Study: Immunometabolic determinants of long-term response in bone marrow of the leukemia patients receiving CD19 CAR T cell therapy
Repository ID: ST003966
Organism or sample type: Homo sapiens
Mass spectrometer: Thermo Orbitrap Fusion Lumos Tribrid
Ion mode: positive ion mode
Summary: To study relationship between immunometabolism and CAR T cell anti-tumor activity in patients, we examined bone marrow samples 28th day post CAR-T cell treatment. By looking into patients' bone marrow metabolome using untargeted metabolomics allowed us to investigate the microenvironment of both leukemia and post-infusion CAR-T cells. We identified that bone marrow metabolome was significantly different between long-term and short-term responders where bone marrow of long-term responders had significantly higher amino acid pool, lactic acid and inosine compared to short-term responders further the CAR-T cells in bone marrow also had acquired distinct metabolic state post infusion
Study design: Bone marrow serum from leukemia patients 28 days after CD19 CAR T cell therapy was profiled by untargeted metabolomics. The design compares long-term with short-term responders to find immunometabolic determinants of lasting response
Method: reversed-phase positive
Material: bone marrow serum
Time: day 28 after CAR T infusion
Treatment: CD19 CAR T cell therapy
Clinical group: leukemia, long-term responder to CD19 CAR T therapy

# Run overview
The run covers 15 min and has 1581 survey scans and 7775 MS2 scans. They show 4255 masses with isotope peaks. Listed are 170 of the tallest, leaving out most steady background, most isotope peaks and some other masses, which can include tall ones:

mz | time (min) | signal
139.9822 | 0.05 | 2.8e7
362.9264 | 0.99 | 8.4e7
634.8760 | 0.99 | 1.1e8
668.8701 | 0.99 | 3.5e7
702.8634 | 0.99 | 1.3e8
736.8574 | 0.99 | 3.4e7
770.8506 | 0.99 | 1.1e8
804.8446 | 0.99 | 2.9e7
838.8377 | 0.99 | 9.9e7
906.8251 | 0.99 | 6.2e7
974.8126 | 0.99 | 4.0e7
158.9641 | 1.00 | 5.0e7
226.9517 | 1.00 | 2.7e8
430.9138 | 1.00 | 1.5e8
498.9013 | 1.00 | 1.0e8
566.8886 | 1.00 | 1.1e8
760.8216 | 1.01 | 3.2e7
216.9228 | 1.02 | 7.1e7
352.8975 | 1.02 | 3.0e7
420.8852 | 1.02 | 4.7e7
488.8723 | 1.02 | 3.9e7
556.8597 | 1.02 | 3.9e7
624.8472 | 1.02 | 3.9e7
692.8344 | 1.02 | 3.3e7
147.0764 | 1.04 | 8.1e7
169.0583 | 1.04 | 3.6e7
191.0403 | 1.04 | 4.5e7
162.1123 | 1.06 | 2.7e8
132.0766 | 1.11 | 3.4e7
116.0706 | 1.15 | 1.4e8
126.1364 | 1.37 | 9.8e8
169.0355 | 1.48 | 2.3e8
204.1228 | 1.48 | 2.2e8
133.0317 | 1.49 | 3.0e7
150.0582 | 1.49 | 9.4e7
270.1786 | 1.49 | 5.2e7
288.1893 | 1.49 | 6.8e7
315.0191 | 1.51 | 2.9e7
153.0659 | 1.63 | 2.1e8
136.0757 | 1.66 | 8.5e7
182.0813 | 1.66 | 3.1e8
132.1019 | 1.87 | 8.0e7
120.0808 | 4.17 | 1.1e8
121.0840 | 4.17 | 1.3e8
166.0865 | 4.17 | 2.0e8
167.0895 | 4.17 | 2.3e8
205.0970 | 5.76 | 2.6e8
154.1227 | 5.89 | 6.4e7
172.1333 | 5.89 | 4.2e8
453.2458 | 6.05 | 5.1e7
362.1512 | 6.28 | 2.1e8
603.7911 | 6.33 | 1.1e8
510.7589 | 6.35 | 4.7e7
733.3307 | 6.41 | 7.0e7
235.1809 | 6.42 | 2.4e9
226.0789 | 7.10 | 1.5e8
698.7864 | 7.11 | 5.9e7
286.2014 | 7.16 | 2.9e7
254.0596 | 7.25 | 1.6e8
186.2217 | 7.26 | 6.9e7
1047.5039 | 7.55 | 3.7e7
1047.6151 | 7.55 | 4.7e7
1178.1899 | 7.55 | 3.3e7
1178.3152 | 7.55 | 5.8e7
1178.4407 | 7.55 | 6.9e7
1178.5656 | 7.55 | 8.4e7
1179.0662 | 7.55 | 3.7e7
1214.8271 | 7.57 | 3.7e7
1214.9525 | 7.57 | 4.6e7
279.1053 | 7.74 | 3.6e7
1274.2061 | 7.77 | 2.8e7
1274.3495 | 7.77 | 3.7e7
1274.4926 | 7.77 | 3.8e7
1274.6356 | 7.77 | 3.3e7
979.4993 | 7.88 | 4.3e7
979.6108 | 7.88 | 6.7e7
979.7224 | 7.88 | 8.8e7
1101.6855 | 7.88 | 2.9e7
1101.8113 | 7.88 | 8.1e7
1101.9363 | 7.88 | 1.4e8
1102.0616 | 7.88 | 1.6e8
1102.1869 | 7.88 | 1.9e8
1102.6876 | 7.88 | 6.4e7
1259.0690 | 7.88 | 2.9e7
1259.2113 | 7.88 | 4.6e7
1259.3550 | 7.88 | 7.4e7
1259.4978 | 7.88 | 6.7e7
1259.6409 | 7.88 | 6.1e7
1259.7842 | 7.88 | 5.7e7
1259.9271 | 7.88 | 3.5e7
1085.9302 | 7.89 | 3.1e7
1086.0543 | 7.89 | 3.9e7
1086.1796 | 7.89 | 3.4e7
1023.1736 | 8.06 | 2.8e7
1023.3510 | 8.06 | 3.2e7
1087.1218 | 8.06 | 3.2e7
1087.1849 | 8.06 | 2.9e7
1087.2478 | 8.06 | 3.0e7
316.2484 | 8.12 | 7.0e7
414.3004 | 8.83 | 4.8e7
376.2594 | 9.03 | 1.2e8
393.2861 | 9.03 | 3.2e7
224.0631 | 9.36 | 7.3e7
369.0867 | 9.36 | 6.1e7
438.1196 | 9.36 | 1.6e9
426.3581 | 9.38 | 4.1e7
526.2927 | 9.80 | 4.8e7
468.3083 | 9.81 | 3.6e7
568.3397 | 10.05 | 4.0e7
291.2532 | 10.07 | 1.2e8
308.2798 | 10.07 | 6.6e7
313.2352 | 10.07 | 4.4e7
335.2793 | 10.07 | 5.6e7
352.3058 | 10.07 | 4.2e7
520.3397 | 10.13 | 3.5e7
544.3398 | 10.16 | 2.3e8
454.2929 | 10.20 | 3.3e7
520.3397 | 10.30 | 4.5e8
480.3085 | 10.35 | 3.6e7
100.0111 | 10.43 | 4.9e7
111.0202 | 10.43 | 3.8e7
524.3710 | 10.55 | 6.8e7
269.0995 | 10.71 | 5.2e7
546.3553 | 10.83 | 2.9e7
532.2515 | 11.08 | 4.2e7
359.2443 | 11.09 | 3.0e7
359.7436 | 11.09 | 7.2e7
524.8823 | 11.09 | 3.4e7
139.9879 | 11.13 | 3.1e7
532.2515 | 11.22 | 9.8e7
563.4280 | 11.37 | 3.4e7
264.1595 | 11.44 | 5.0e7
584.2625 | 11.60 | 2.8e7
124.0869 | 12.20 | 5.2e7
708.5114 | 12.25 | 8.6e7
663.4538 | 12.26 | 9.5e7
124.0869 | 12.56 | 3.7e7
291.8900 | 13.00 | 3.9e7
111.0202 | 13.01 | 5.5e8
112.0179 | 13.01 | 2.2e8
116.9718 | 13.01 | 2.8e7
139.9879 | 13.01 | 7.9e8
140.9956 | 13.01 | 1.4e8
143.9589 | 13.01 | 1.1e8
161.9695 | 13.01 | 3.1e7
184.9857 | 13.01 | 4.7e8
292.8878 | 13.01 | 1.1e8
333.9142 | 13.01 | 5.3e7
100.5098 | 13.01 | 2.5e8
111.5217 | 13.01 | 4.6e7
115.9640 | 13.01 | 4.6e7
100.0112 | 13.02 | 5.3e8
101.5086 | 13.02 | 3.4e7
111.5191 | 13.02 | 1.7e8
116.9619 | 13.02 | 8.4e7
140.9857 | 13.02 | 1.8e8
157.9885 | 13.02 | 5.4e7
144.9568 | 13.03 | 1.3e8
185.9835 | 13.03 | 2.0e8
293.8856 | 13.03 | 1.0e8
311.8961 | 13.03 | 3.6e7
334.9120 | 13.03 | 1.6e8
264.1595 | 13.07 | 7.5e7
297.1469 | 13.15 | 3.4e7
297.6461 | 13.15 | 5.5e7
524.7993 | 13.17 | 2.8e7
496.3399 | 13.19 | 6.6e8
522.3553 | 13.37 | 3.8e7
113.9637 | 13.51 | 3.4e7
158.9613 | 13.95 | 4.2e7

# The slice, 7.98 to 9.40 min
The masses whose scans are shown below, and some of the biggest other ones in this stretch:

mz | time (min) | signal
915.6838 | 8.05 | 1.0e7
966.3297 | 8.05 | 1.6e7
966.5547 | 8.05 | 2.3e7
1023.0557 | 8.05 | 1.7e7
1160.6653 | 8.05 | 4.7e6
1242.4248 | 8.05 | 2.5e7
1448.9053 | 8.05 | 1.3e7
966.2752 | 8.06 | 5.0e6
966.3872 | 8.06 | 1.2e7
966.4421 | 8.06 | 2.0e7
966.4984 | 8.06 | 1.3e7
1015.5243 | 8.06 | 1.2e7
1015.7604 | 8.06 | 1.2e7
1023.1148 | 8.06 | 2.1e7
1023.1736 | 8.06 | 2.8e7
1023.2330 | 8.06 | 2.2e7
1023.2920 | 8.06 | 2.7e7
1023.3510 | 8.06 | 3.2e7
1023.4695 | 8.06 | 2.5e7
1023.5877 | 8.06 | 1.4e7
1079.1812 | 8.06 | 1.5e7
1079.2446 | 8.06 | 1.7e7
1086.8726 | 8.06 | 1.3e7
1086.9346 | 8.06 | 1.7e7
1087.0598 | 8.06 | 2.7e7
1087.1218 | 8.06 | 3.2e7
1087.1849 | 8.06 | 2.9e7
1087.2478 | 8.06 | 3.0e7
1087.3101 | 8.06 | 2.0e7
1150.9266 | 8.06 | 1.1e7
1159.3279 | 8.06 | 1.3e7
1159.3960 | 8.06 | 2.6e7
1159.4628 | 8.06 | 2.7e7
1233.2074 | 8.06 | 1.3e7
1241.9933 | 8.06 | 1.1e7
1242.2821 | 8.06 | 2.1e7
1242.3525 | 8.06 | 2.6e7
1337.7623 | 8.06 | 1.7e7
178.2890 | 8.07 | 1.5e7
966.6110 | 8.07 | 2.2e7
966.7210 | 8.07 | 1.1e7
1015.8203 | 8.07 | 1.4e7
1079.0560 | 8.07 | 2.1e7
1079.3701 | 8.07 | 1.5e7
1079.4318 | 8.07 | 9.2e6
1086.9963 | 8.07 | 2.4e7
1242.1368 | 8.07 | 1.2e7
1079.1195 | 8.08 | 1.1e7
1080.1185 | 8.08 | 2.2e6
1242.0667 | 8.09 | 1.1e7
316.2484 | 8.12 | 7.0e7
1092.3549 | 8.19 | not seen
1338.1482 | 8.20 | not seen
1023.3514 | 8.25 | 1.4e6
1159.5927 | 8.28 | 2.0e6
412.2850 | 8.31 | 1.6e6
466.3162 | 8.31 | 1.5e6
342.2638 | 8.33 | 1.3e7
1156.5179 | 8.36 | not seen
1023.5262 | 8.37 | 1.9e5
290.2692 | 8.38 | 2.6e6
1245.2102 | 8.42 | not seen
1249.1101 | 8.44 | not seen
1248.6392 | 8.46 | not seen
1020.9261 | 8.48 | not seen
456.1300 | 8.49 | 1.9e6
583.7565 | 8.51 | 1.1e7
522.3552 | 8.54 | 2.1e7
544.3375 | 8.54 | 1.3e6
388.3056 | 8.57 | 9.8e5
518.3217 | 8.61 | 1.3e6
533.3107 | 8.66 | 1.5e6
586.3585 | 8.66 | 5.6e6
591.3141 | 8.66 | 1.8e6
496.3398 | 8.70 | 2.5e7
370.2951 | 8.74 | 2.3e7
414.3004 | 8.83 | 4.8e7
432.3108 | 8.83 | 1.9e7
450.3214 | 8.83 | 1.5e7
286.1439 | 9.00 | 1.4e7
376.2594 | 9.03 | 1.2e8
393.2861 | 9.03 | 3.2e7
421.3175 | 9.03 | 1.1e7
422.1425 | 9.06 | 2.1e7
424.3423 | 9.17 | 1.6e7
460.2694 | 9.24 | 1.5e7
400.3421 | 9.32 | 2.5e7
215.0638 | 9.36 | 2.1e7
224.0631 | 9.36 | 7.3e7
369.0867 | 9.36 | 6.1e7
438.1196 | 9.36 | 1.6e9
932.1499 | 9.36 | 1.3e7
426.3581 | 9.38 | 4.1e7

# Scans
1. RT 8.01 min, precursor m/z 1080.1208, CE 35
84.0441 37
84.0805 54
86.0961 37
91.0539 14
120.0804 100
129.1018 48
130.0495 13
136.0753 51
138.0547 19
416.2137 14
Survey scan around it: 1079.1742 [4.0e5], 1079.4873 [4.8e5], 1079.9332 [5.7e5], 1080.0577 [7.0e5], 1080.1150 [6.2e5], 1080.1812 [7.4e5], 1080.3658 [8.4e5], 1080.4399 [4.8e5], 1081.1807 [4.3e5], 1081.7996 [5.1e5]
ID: Low-mass fragments fit 138.0547 C7H8NO2+, 136.0753 C8H10NO+, 130.0495 C5H8NO3+, 129.1018 C6H13N2O+, 120.0804 C8H10N+, 91.0539 C7H7+, 86.0961 C5H12N+, 84.0805 C5H10N+, 84.0441 C4H6NO+. Often a marker: 136.0753 (tyrosine immonium), 120.0804 (phenylalanine immonium), 86.0961 (leucine or isoleucine immonium); isomers are possible. The spectrum may be mixed.

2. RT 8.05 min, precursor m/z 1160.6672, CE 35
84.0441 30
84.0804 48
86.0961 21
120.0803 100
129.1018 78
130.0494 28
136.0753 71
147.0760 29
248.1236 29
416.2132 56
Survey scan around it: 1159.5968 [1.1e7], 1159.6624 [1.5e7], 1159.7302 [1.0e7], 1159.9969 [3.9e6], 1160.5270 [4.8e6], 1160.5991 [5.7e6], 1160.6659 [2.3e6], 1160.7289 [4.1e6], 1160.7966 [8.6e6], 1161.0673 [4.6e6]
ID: Low-mass fragments fit 147.0760 C5H11N2O3+, 136.0753 C8H10NO+, 130.0494 C5H8NO3+, 129.1018 C6H13N2O+, 120.0803 C8H10N+, 86.0961 C5H12N+, 84.0804 C5H10N+, 84.0441 C4H6NO+. Often a marker: 136.0753 (tyrosine immonium), 120.0803 (phenylalanine immonium), 86.0961 (leucine or isoleucine immonium); isomers are possible. The spectrum may be mixed.

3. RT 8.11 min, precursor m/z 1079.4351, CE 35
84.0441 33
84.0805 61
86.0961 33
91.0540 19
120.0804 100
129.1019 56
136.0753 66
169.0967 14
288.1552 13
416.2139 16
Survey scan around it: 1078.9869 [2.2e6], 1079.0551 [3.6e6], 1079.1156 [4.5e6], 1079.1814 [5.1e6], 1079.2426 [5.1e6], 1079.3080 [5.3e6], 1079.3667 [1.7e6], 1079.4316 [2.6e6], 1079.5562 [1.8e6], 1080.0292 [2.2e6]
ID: Low-mass fragments fit 169.0967 C8H13N2O2+, 136.0753 C8H10NO+, 129.1019 C6H13N2O+, 120.0804 C8H10N+, 91.0540 C7H7+, 86.0961 C5H12N+, 84.0805 C5H10N+, 84.0441 C4H6NO+. Often a marker: 136.0753 (tyrosine immonium), 120.0804 (phenylalanine immonium), 91.0540 (benzyl or tropylium); isomers are possible. The spectrum may be mixed.

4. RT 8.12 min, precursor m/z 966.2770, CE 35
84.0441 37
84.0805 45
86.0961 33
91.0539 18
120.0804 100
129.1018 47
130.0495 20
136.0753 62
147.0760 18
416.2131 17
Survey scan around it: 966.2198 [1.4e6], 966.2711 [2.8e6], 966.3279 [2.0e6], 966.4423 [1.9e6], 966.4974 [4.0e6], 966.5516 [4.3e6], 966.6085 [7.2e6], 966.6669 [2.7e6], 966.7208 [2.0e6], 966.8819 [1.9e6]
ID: Low-mass fragments fit 147.0760 C5H11N2O3+, 136.0753 C8H10NO+, 130.0495 C5H8NO3+, 129.1018 C6H13N2O+, 120.0804 C8H10N+, 91.0539 C7H7+, 86.0961 C5H12N+, 84.0805 C5H10N+, 84.0441 C4H6NO+. Often a marker: 136.0753 (tyrosine immonium), 120.0804 (phenylalanine immonium), 91.0539 (benzyl or tropylium); isomers are possible. The spectrum may be mixed.

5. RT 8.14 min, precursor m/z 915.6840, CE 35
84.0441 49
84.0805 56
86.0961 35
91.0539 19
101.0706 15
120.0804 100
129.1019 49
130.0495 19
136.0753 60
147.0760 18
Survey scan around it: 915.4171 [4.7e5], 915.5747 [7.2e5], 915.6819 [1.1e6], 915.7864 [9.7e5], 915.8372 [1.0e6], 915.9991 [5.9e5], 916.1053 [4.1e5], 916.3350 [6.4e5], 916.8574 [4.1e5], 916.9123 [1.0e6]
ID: Low-mass fragments fit 147.0760 C5H11N2O3+, 136.0753 C8H10NO+, 130.0495 C5H8NO3+, 129.1019 C6H13N2O+, 120.0804 C8H10N+, 101.0706 C4H9N2O+, 91.0539 C7H7+, 86.0961 C5H12N+, 84.0805 C5H10N+, 84.0441 C4H6NO+. Often a marker: 136.0753 (tyrosine immonium), 120.0804 (phenylalanine immonium), 91.0539 (benzyl or tropylium); isomers are possible. The spectrum may be mixed.

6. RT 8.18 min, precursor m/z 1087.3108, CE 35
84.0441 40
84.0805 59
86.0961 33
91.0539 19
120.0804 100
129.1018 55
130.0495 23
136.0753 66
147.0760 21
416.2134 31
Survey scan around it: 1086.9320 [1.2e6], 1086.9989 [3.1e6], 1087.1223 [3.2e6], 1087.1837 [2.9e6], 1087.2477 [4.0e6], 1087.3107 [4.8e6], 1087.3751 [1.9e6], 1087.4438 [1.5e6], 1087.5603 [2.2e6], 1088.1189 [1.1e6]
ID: Low-mass fragments fit 147.0760 C5H11N2O3+, 136.0753 C8H10NO+, 130.0495 C5H8NO3+, 129.1018 C6H13N2O+, 120.0804 C8H10N+, 91.0539 C7H7+, 86.0961 C5H12N+, 84.0805 C5H10N+, 84.0441 C4H6NO+. Often a marker: 136.0753 (tyrosine immonium), 120.0804 (phenylalanine immonium), 91.0539 (benzyl or tropylium); isomers are possible. The spectrum may be mixed.

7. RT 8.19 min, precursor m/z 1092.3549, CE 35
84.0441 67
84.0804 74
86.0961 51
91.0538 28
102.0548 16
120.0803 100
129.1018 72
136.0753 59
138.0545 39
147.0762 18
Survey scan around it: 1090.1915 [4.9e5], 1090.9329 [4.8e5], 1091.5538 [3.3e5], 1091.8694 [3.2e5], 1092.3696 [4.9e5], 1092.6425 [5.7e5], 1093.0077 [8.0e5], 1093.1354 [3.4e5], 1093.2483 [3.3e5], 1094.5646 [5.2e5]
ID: Low-mass fragments fit 147.0762 C5H11N2O3+, 138.0545 C7H8NO2+, 136.0753 C8H10NO+, 129.1018 C6H13N2O+, 120.0803 C8H10N+, 102.0548 C4H8NO2+, 91.0538 C7H7+, 86.0961 C5H12N+, 84.0804 C5H10N+, 84.0441 C4H6NO+. Often a marker: 136.0753 (tyrosine immonium), 120.0803 (phenylalanine immonium), 91.0538 (benzyl or tropylium); isomers are possible.

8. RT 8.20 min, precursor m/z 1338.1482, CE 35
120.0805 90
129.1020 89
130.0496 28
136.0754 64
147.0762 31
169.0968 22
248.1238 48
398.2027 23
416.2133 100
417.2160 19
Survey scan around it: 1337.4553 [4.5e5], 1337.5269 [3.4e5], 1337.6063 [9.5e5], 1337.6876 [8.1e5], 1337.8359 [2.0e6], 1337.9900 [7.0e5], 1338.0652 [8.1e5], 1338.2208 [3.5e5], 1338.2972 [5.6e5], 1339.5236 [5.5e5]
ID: Low-mass fragments fit 169.0968 C8H13N2O2+, 147.0762 C5H11N2O3+, 136.0754 C8H10NO+, 130.0496 C5H8NO3+, 129.1020 C6H13N2O+, 120.0805 C8H10N+. Often a marker: 136.0754 (tyrosine immonium), 120.0805 (phenylalanine immonium); isomers are possible.

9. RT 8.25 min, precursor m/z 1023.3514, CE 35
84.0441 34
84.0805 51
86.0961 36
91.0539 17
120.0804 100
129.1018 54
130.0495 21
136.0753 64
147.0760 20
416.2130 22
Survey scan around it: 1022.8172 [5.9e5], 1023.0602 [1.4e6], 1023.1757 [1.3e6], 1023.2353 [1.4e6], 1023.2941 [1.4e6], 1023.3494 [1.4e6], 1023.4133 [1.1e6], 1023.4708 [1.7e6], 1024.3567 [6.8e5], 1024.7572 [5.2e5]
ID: Low-mass fragments fit 147.0760 C5H11N2O3+, 136.0753 C8H10NO+, 130.0495 C5H8NO3+, 129.1018 C6H13N2O+, 120.0804 C8H10N+, 91.0539 C7H7+, 86.0961 C5H12N+, 84.0805 C5H10N+, 84.0441 C4H6NO+. Often a marker: 136.0753 (tyrosine immonium), 120.0804 (phenylalanine immonium), 91.0539 (benzyl or tropylium); isomers are possible. The spectrum may be mixed.

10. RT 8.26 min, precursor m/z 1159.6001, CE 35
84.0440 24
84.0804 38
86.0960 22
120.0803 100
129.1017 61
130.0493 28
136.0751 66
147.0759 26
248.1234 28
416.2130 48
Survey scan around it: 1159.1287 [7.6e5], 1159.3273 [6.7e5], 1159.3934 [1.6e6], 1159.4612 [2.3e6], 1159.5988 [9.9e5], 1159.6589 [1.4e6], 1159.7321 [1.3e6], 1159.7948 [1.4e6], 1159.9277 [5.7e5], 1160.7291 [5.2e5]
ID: Low-mass fragments fit 147.0759 C5H11N2O3+, 136.0751 C8H10NO+, 130.0493 C5H8NO3+, 129.1017 C6H13N2O+, 120.0803 C8H10N+, 86.0960 C5H12N+, 84.0804 C5H10N+, 84.0440 C4H6NO+. Often a marker: 136.0751 (tyrosine immonium), 120.0803 (phenylalanine immonium), 86.0960 (leucine or isoleucine immonium); isomers are possible. The spectrum may be mixed.

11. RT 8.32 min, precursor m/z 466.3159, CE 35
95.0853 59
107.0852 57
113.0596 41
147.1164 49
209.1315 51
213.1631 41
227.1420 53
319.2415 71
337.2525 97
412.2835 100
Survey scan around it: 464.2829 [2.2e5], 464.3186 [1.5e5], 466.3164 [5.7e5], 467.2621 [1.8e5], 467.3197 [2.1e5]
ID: Likely glycocholic acid, CC(CCC(=O)NCC(=O)O)C1CCC2C3C(O)CC4CC(O)CCC4(C)C3CC(O)C12C (C26H43NO6, [M+H]+). Estimated probability 0.82. Class: Steroids and steroid derivatives.
Peak formulas, by exact mass: 412.2835 = C26H38NO3+ loss of 3 H2O | 337.2525 = C24H33O+ | 319.2415 = C24H31+ | 227.1420 = C16H19O+ | 213.1631 = C16H21+ | 209.1315 = C16H17+ | 147.1164 = C11H15+ | 113.0596 = C6H9O2+ | 107.0852 = C8H11+ | 95.0853 = C7H11+
Possible structures for C26H43NO6 [M+H]+ (probability): glycocholic acid, CC(CCC(=O)NCC(=O)O)C1CCC2C3C(O)CC4CC(O)CCC4(C)C3CC(O)C12C: 82% | glycohyocholic acid, CC(CCC(=O)NCC(=O)O)C1CCC2C3C(O)C(O)C4CC(O)CCC4(C)C3CCC12C: 4% | not listed: 14%

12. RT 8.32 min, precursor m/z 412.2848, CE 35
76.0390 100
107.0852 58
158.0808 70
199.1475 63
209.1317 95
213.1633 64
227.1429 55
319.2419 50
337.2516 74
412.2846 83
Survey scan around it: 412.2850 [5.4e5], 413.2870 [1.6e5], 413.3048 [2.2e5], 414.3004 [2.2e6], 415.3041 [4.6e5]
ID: Elutes with scan 11, whose fragments include this mass, so it may be a piece formed before the scan. From this scan alone: Ion formula C26H38NO3+; adduct and structure open. Estimated probability 0.99.
Peak formulas, by exact mass: 412.2846 = C26H38NO3+ precursor | 337.2516 = C24H33O+ loss of C2H5NO2 | 319.2419 = C24H31+ loss of C2H7NO3 | 227.1429 = C16H19O+ | 213.1633 = C16H21+ | 209.1317 = C16H17+ | 199.1475 = C15H19+ | 158.0808 = C7H12NO3+ | 107.0852 = C8H11+ | 76.0390 = C2H6NO2+

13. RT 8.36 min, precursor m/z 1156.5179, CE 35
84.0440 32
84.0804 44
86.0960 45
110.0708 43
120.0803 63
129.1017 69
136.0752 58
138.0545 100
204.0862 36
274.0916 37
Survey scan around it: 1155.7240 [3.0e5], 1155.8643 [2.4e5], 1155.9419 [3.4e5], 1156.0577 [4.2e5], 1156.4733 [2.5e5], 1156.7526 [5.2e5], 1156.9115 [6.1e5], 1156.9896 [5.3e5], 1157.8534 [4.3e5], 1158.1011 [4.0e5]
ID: Low-mass fragments fit 138.0545 C7H8NO2+, 136.0752 C8H10NO+, 129.1017 C6H13N2O+, 120.0803 C8H10N+, 110.0708 C5H8N3+, 86.0960 C5H12N+, 84.0804 C5H10N+, 84.0440 C4H6NO+. Often a marker: 136.0752 (tyrosine immonium), 120.0803 (phenylalanine immonium), 110.0708 (histidine immonium); isomers are possible.

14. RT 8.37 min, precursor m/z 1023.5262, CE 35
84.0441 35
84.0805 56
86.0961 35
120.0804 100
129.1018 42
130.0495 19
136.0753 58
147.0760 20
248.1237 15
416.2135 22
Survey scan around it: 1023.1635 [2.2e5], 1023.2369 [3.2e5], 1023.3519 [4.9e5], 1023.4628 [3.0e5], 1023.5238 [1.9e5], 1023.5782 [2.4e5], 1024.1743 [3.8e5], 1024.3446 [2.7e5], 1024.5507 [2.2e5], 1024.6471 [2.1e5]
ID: Low-mass fragments fit 147.0760 C5H11N2O3+, 136.0753 C8H10NO+, 130.0495 C5H8NO3+, 129.1018 C6H13N2O+, 120.0804 C8H10N+, 86.0961 C5H12N+, 84.0805 C5H10N+, 84.0441 C4H6NO+. Often a marker: 136.0753 (tyrosine immonium), 120.0804 (phenylalanine immonium), 86.0961 (leucine or isoleucine immonium); isomers are possible. The spectrum may be mixed.

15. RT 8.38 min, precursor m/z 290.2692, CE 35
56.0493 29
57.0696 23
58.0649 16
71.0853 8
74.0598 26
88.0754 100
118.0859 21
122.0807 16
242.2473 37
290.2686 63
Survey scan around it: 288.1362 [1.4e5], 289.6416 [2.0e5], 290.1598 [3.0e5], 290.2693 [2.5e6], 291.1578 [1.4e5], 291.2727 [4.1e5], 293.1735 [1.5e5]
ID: Ion formula C16H36NO3+; adduct and structure open. Estimated probability 0.99.
Peak formulas, by exact mass: 290.2686 = C16H36NO3+ precursor | 242.2473 = C15H32NO+ loss of CH4O2 | 122.0807 = C4H12NO3+ | 118.0859 = C5H12NO2+ | 88.0754 = C4H10NO+ | 74.0598 = C3H8NO+ | 71.0853 = C5H11+ | 58.0649 = C3H8N+ | 57.0696 = C4H9+ | 56.0493 = C3H6N+

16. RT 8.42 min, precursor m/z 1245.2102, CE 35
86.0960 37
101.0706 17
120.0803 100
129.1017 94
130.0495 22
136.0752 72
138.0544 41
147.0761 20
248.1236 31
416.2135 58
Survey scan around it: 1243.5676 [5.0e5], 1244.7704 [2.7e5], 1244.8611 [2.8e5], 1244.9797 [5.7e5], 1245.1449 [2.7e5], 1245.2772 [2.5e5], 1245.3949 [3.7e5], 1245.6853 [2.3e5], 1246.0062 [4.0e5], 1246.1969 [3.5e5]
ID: Low-mass fragments fit 147.0761 C5H11N2O3+, 138.0544 C7H8NO2+, 136.0752 C8H10NO+, 130.0495 C5H8NO3+, 129.1017 C6H13N2O+, 120.0803 C8H10N+, 101.0706 C4H9N2O+, 86.0960 C5H12N+. Often a marker: 136.0752 (tyrosine immonium), 120.0803 (phenylalanine immonium); isomers are possible.

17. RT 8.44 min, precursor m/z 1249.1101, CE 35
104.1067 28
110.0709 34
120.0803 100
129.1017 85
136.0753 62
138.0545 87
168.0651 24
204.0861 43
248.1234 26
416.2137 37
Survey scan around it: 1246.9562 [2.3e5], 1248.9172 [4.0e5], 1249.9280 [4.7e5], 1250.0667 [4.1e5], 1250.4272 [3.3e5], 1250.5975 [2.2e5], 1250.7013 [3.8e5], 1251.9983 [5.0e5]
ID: Low-mass fragments fit 168.0651 C8H10NO3+, 138.0545 C7H8NO2+, 136.0753 C8H10NO+, 129.1017 C6H13N2O+, 120.0803 C8H10N+, 110.0709 C5H8N3+, 104.1067 C5H14NO+. Often a marker: 136.0753 (tyrosine immonium), 120.0803 (phenylalanine immonium), 110.0709 (histidine immonium); isomers are possible.

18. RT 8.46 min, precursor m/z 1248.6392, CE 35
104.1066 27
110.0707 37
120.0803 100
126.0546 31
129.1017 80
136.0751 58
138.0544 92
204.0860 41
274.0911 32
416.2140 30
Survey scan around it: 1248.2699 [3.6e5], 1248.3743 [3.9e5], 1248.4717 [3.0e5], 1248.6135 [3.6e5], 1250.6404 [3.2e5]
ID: Low-mass fragments fit 138.0544 C7H8NO2+, 136.0751 C8H10NO+, 129.1017 C6H13N2O+, 126.0546 C6H8NO2+, 120.0803 C8H10N+, 110.0707 C5H8N3+, 104.1066 C5H14NO+. Often a marker: 136.0751 (tyrosine immonium), 120.0803 (phenylalanine immonium), 110.0707 (histidine immonium); isomers are possible.

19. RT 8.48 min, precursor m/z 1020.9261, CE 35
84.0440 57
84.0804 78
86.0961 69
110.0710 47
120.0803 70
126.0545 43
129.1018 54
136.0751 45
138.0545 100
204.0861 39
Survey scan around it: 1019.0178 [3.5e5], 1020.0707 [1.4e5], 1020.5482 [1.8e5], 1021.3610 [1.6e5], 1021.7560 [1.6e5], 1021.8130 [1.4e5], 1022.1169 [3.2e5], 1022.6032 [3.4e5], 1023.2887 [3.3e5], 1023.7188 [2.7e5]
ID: Low-mass fragments fit 138.0545 C7H8NO2+, 136.0751 C8H10NO+, 129.1018 C6H13N2O+, 126.0545 C6H8NO2+, 120.0803 C8H10N+, 110.0710 C5H8N3+, 86.0961 C5H12N+, 84.0804 C5H10N+, 84.0440 C4H6NO+. Often a marker: 136.0751 (tyrosine immonium), 120.0803 (phenylalanine immonium), 110.0710 (histidine immonium); isomers are possible.

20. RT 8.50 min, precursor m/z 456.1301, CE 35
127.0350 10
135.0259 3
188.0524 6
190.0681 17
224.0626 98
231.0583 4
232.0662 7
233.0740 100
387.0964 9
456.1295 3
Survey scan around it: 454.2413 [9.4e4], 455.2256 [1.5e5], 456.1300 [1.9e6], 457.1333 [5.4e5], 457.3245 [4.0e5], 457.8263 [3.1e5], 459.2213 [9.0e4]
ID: Ion formula C22H20F2N5O2S+; adduct and structure open. Estimated probability 0.98.
Peak formulas, by exact mass: 456.1295 = C22H20F2N5O2S+ precursor | 387.0964 = C20H17F2N2O2S+ loss of C2H3N3 | 224.0626 = C10H8F2N3O+ | 188.0524 = C11H10NS+ | 127.0350 = C7H5F2+

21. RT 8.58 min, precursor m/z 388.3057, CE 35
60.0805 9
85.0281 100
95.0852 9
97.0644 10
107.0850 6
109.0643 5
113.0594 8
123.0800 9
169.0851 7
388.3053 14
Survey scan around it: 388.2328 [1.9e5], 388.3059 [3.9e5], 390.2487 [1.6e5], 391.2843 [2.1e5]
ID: Fragments are those of a acylcarnitine. Mass fits CAR 14:0;O, C21H41NO5, as [M+H]+. Only the carbons, unsaturation and extra oxygens of the chain are known.
Peak formulas, by exact mass: 388.3053 = C21H42NO5+ precursor | 169.0851 = C9H13O3+ | 123.0800 = C8H11O+ | 113.0594 = C6H9O2+ | 109.0643 = C7H9O+ | 107.0850 = C8H11+ | 97.0644 = C6H9O+ | 95.0852 = C7H11+ | 85.0281 = C4H5O2+ | 60.0805 = C3H10N+

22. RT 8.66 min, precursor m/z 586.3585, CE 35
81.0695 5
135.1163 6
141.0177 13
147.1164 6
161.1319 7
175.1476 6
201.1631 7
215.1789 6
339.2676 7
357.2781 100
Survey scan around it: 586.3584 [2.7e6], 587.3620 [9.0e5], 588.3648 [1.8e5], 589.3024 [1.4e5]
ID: C30H52NO10+; most likely C30H48O10 as [M+NH4]+. No structure assigned. Estimated probability 0.98.
Peak formulas, by exact mass: 357.2781 = C24H37O2+ | 215.1789 = C16H23+ | 201.1631 = C15H21+ | 175.1476 = C13H19+ | 161.1319 = C12H17+ | 147.1164 = C11H15+ | 141.0177 = C6H5O4+ | 135.1163 = C10H15+ | 81.0695 = C6H9+
Possible structures for C30H48O10 [M+NH4]+ (probability): CC(CCC(=O)O)C1CCC2C3C(O)CC4CC(OC5OC(C(=O)O)C(O)C(O)C5O)CCC4(C)C3CCC12C: 14% | chenodeoxycholoyl-24-O-(beta-glucuronate), CC(CCC(=O)OC1OC(C(=O)O)C(O)C(O)C1O)C1CCC2C3C(O)CC4CC(O)CCC4(C)C3CCC12C: 11% | hyodeoxycholate 6-O-(beta-glucuronate), CC(CCC(=O)O)C1CCC2C3CC(OC4OC(C(=O)O)C(O)C(O)C4O)C4CC(O)CCC4(C)C3CCC12C: 6% | deoxycholic acid 3-glucuronide, CC(CCC(=O)O)C1CCC2C3CCC4CC(OC5OC(C(=O)O)C(O)C(O)C5O)CCC4(C)C3CC(O)C12C: 5% | not listed: 64%

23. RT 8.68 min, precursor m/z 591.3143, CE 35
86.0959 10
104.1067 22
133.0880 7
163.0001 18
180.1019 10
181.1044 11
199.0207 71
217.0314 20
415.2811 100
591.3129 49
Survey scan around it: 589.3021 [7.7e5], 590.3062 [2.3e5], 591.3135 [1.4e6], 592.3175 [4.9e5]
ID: Comes out with scan 22, and together they fit one molecule, C30H48O10, as [M+NH4]+ there and [M+Na]+ here. Without that clue: Mass differences fit C6H8O6 to 415.2811. Low-mass fragments fit 104.1067 C5H14NO+, 86.0959 C5H12N+. Often a marker: 104.1067 (choline); isomers are possible.

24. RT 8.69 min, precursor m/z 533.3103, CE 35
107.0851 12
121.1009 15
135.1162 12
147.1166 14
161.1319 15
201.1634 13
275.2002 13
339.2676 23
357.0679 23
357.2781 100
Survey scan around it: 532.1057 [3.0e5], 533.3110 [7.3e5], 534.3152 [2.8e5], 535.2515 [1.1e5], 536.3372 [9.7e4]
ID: C30H45O8+; most likely C30H48O10 as [M+H-2H2O]+. No structure assigned. Estimated probability 0.83. Class: Steroids and steroid derivatives.
Peak formulas, by exact mass: 357.2781 = C24H37O2+ | 339.2676 = C24H35O+ | 275.2002 = C18H27O2+ | 201.1634 = C15H21+ | 161.1319 = C12H17+ | 147.1166 = C11H15+ | 135.1162 = C10H15+ | 121.1009 = C9H13+ | 107.0851 = C8H11+

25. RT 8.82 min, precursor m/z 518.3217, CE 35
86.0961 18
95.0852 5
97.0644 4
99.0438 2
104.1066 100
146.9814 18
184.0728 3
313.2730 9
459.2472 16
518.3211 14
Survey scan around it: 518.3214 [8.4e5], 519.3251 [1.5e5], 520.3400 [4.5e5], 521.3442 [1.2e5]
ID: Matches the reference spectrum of LPC 16:0: C24H50NO7P, ion [M+Na]+.
Peak formulas, by exact mass: 518.3211 = C24H50NNaO7P+ precursor | 459.2472 = C21H41NaO7P+ loss of C3H9N | 313.2730 = C19H37O3+ | 146.9814 = C2H5NaO4P+ | 104.1066 = C5H14NO+ | 95.0852 = C7H11+ | 86.0961 = C5H12N+

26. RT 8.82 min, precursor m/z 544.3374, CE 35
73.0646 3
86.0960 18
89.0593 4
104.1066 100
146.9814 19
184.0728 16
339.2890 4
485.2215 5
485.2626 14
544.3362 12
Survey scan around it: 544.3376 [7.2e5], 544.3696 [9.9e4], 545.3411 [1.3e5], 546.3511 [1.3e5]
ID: [M+Na]+ of C26H52NO7P. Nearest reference: LPC 18:1; the fit is partial.
Peak formulas, by exact mass: 544.3362 = C26H52NNaO7P+ precursor | 485.2626 = C23H43NaO7P+ loss of C3H9N | 339.2890 = C21H39O3+ | 146.9814 = C2H5NaO4P+ | 104.1066 = C5H14NO+ | 86.0960 = C5H12N+

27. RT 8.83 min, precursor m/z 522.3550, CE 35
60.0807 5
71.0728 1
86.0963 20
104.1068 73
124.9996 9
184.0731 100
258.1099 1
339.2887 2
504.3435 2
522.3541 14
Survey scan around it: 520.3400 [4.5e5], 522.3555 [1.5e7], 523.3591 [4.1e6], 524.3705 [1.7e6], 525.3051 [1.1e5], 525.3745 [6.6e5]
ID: Fragments are those of a lysophosphatidylcholine. Mass fits LPC 18:1, C26H52NO7P, as [M+H]+.
Peak formulas, by exact mass: 522.3541 = C26H53NO7P+ precursor | 184.0731 = C5H15NO4P+ | 124.9996 = C2H6O4P+ | 104.1068 = C5H14NO+ | 86.0963 = C5H12N+ | 60.0807 = C3H10N+

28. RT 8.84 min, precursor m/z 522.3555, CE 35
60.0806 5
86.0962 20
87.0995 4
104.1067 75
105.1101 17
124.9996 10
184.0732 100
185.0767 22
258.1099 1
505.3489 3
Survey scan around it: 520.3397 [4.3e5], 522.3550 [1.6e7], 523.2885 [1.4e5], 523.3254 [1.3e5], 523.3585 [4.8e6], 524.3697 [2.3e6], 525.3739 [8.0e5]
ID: Level 3: LPC 18:1 | C26H52NO7P | [M+H]+. Double-bond position and branching are not determined.
Peak formulas, by exact mass: 184.0732 = C5H15NO4P+ | 124.9996 = C2H6O4P+ | 104.1067 = C5H14NO+ | 86.0962 = C5H12N+ | 60.0806 = C3H10N+

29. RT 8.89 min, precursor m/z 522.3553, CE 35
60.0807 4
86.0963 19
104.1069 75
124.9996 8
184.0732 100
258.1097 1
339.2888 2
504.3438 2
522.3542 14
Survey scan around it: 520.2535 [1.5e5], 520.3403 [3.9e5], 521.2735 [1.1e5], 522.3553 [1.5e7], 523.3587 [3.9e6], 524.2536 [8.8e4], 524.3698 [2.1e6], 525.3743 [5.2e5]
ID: Level 3: LPC 18:1 | C26H52NO7P | [M+H]+.
Peak formulas, by exact mass: 522.3542 = C26H53NO7P+ precursor | 184.0732 = C5H15NO4P+ | 124.9996 = C2H6O4P+ | 104.1069 = C5H14NO+ | 86.0963 = C5H12N+ | 60.0807 = C3H10N+

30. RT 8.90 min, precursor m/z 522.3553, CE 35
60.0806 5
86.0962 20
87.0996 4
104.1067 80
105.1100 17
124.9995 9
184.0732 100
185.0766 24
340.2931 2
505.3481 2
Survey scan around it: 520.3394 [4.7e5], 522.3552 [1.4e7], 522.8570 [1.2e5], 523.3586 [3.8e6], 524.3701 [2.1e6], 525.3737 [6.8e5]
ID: LPC 18:1, C26H52NO7P, [M+H]+; lysophosphatidylcholine by its class-specific fragments.
Peak formulas, by exact mass: 184.0732 = C5H15NO4P+ | 124.9995 = C2H6O4P+ | 104.1067 = C5H14NO+ | 86.0962 = C5H12N+ | 60.0806 = C3H10N+

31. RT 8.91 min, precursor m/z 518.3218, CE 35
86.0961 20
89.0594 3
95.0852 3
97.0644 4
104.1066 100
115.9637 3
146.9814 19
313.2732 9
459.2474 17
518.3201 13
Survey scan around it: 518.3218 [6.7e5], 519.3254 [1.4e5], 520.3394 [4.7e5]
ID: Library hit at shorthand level: LPC 16:0 | C24H50NO7P | [M+Na]+.
Peak formulas, by exact mass: 518.3201 = C24H50NNaO7P+ precursor | 459.2474 = C21H41NaO7P+ loss of C3H9N | 313.2732 = C19H37O3+ | 146.9814 = C2H5NaO4P+ | 104.1066 = C5H14NO+ | 95.0852 = C7H11+ | 86.0961 = C5H12N+

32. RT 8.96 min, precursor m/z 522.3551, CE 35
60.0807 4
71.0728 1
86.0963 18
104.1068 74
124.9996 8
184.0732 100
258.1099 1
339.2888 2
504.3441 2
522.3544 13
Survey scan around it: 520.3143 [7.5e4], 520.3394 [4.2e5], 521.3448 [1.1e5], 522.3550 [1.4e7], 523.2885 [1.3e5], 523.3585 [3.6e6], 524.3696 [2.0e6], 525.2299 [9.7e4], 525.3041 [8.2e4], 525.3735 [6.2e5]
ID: lysophosphatidylcholine; LPC 18:1; C26H52NO7P; [M+H]+. The chain is known only by its carbons and double bonds.
Peak formulas, by exact mass: 522.3544 = C26H53NO7P+ precursor | 184.0732 = C5H15NO4P+ | 124.9996 = C2H6O4P+ | 104.1068 = C5H14NO+ | 86.0963 = C5H12N+

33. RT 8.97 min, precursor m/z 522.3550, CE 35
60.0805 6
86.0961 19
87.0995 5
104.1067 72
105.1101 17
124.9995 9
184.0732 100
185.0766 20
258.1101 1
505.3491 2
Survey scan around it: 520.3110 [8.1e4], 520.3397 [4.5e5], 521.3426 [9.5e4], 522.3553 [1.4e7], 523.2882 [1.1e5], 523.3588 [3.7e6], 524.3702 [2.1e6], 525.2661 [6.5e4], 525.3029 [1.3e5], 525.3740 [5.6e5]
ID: Fragments are those of a lysophosphatidylcholine. Mass fits LPC 18:1, C26H52NO7P, as [M+H]+. Double-bond position and branching are not determined.
Peak formulas, by exact mass: 184.0732 = C5H15NO4P+ | 124.9995 = C2H6O4P+ | 104.1067 = C5H14NO+ | 86.0961 = C5H12N+ | 60.0805 = C3H10N+

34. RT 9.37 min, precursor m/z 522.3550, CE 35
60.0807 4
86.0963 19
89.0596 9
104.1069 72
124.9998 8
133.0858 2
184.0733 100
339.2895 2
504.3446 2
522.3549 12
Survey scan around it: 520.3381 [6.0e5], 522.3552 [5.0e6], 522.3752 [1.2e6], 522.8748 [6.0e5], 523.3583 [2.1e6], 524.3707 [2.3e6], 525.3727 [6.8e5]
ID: Fragments are those of a lysophosphatidylcholine. Mass fits LPC 18:1, C26H52NO7P, as [M+H]+. Double-bond position and branching are not determined.
Peak formulas, by exact mass: 522.3549 = C26H53NO7P+ precursor | 184.0733 = C5H15NO4P+ | 124.9998 = C2H6O4P+ | 104.1069 = C5H14NO+ | 86.0963 = C5H12N+

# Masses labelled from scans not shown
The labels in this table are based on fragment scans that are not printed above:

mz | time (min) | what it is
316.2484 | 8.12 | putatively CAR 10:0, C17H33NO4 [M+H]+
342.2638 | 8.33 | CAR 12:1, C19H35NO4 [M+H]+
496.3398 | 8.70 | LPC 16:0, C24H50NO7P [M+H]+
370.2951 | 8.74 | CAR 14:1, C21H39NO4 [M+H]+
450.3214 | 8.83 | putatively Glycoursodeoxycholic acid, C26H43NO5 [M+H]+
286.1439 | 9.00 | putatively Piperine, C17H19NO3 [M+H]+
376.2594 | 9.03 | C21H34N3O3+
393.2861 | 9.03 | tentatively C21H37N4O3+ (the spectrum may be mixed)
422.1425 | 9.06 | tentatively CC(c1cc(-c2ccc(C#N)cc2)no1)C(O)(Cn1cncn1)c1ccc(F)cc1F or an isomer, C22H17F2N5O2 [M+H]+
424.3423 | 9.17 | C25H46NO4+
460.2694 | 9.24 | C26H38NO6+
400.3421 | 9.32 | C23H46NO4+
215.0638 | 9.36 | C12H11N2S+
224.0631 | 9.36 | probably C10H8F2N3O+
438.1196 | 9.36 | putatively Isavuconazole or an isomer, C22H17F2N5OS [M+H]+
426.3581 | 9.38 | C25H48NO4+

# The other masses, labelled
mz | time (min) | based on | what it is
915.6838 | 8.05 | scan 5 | unknown
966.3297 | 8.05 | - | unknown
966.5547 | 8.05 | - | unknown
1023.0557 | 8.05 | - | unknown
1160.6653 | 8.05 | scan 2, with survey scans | probably an isotope peak of 1159.3279
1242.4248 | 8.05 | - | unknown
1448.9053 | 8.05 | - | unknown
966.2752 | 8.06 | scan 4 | unknown
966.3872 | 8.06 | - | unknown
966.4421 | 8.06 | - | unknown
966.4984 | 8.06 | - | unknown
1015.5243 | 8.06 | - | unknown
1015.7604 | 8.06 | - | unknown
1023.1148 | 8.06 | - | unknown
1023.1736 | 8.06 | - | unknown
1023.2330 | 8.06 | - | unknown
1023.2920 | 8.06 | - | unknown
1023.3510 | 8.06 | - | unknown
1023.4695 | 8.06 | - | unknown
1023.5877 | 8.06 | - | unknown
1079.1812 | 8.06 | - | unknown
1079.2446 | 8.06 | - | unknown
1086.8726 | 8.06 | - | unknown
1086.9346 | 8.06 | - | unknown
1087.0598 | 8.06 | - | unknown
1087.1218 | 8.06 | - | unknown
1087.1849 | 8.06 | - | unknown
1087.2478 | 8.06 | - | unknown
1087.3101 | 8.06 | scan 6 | unknown
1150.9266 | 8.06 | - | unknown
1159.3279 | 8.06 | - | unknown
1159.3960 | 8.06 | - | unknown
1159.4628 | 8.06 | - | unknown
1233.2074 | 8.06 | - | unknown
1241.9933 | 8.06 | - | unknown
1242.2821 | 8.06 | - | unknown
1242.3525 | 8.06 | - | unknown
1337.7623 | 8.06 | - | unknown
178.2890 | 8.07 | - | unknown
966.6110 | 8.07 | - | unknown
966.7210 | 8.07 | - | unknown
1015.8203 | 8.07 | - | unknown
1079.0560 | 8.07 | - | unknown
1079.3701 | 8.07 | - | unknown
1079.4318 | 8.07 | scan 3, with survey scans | probably an isotope peak of 1078.9342
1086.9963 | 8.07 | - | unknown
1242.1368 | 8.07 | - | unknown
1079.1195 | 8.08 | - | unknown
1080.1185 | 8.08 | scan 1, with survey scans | probably an isotope peak of 1079.1195
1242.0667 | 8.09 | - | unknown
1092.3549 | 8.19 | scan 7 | unknown
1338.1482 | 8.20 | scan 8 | unknown
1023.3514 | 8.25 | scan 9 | unknown
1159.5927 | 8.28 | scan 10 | unknown
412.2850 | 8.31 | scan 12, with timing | C26H38NO3+, probably an in-source fragment of the molecule that gives 466.3162 (likely glycocholic acid)
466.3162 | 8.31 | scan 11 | likely glycocholic acid, C26H43NO6 [M+H]+
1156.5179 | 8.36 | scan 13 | unknown
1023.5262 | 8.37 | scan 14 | unknown
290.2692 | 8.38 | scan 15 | C16H36NO3+
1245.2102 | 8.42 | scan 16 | unknown
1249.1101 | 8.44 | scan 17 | unknown
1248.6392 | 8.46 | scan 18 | unknown
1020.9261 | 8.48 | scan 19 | unknown
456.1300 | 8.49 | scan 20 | C22H20F2N5O2S+
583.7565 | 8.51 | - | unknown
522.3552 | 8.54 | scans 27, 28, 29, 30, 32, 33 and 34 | LPC 18:1, C26H52NO7P [M+H]+
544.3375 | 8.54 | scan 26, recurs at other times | tentatively LPC 18:1 or an isomer, C26H52NO7P [M+Na]+ (perhaps background, or a peak's tail)
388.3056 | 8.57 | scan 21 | CAR 14:0;O, C21H41NO5 [M+H]+
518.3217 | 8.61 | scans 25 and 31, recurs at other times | putatively LPC 16:0, C24H50NO7P [M+Na]+ (perhaps background, or a peak's tail)
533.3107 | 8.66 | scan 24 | probably C30H48O10 [M+H-2H2O]+
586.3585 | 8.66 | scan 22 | probably C30H48O10 [M+NH4]+
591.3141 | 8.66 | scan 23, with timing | probably [M+Na]+ of the molecule that gives 586.3585 (C30H48O10)
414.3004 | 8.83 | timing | probably [M+H-2H2O]+ of the molecule that gives 450.3214 (putatively Glycoursodeoxycholic acid)
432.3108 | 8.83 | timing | probably [M+H-H2O]+ of the molecule that gives 450.3214 (putatively Glycoursodeoxycholic acid)
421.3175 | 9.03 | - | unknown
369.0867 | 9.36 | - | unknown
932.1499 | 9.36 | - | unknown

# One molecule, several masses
- At 8.31 min, 2 masses probably come from one molecule, likely glycocholic acid (C26H43NO6): 466.3162 [M+H]+ and 412.2850 fragment.
- At 8.66 min, 2 masses probably come from one molecule, C30H48O10: 586.3585 [M+NH4]+ and 591.3141 [M+Na]+.
- At 8.83 min, 3 masses probably come from one molecule, putatively Glycoursodeoxycholic acid (C26H43NO5): 450.3214 [M+H]+, 432.3108 [M+H-H2O]+ and 414.3004 [M+H-2H2O]+.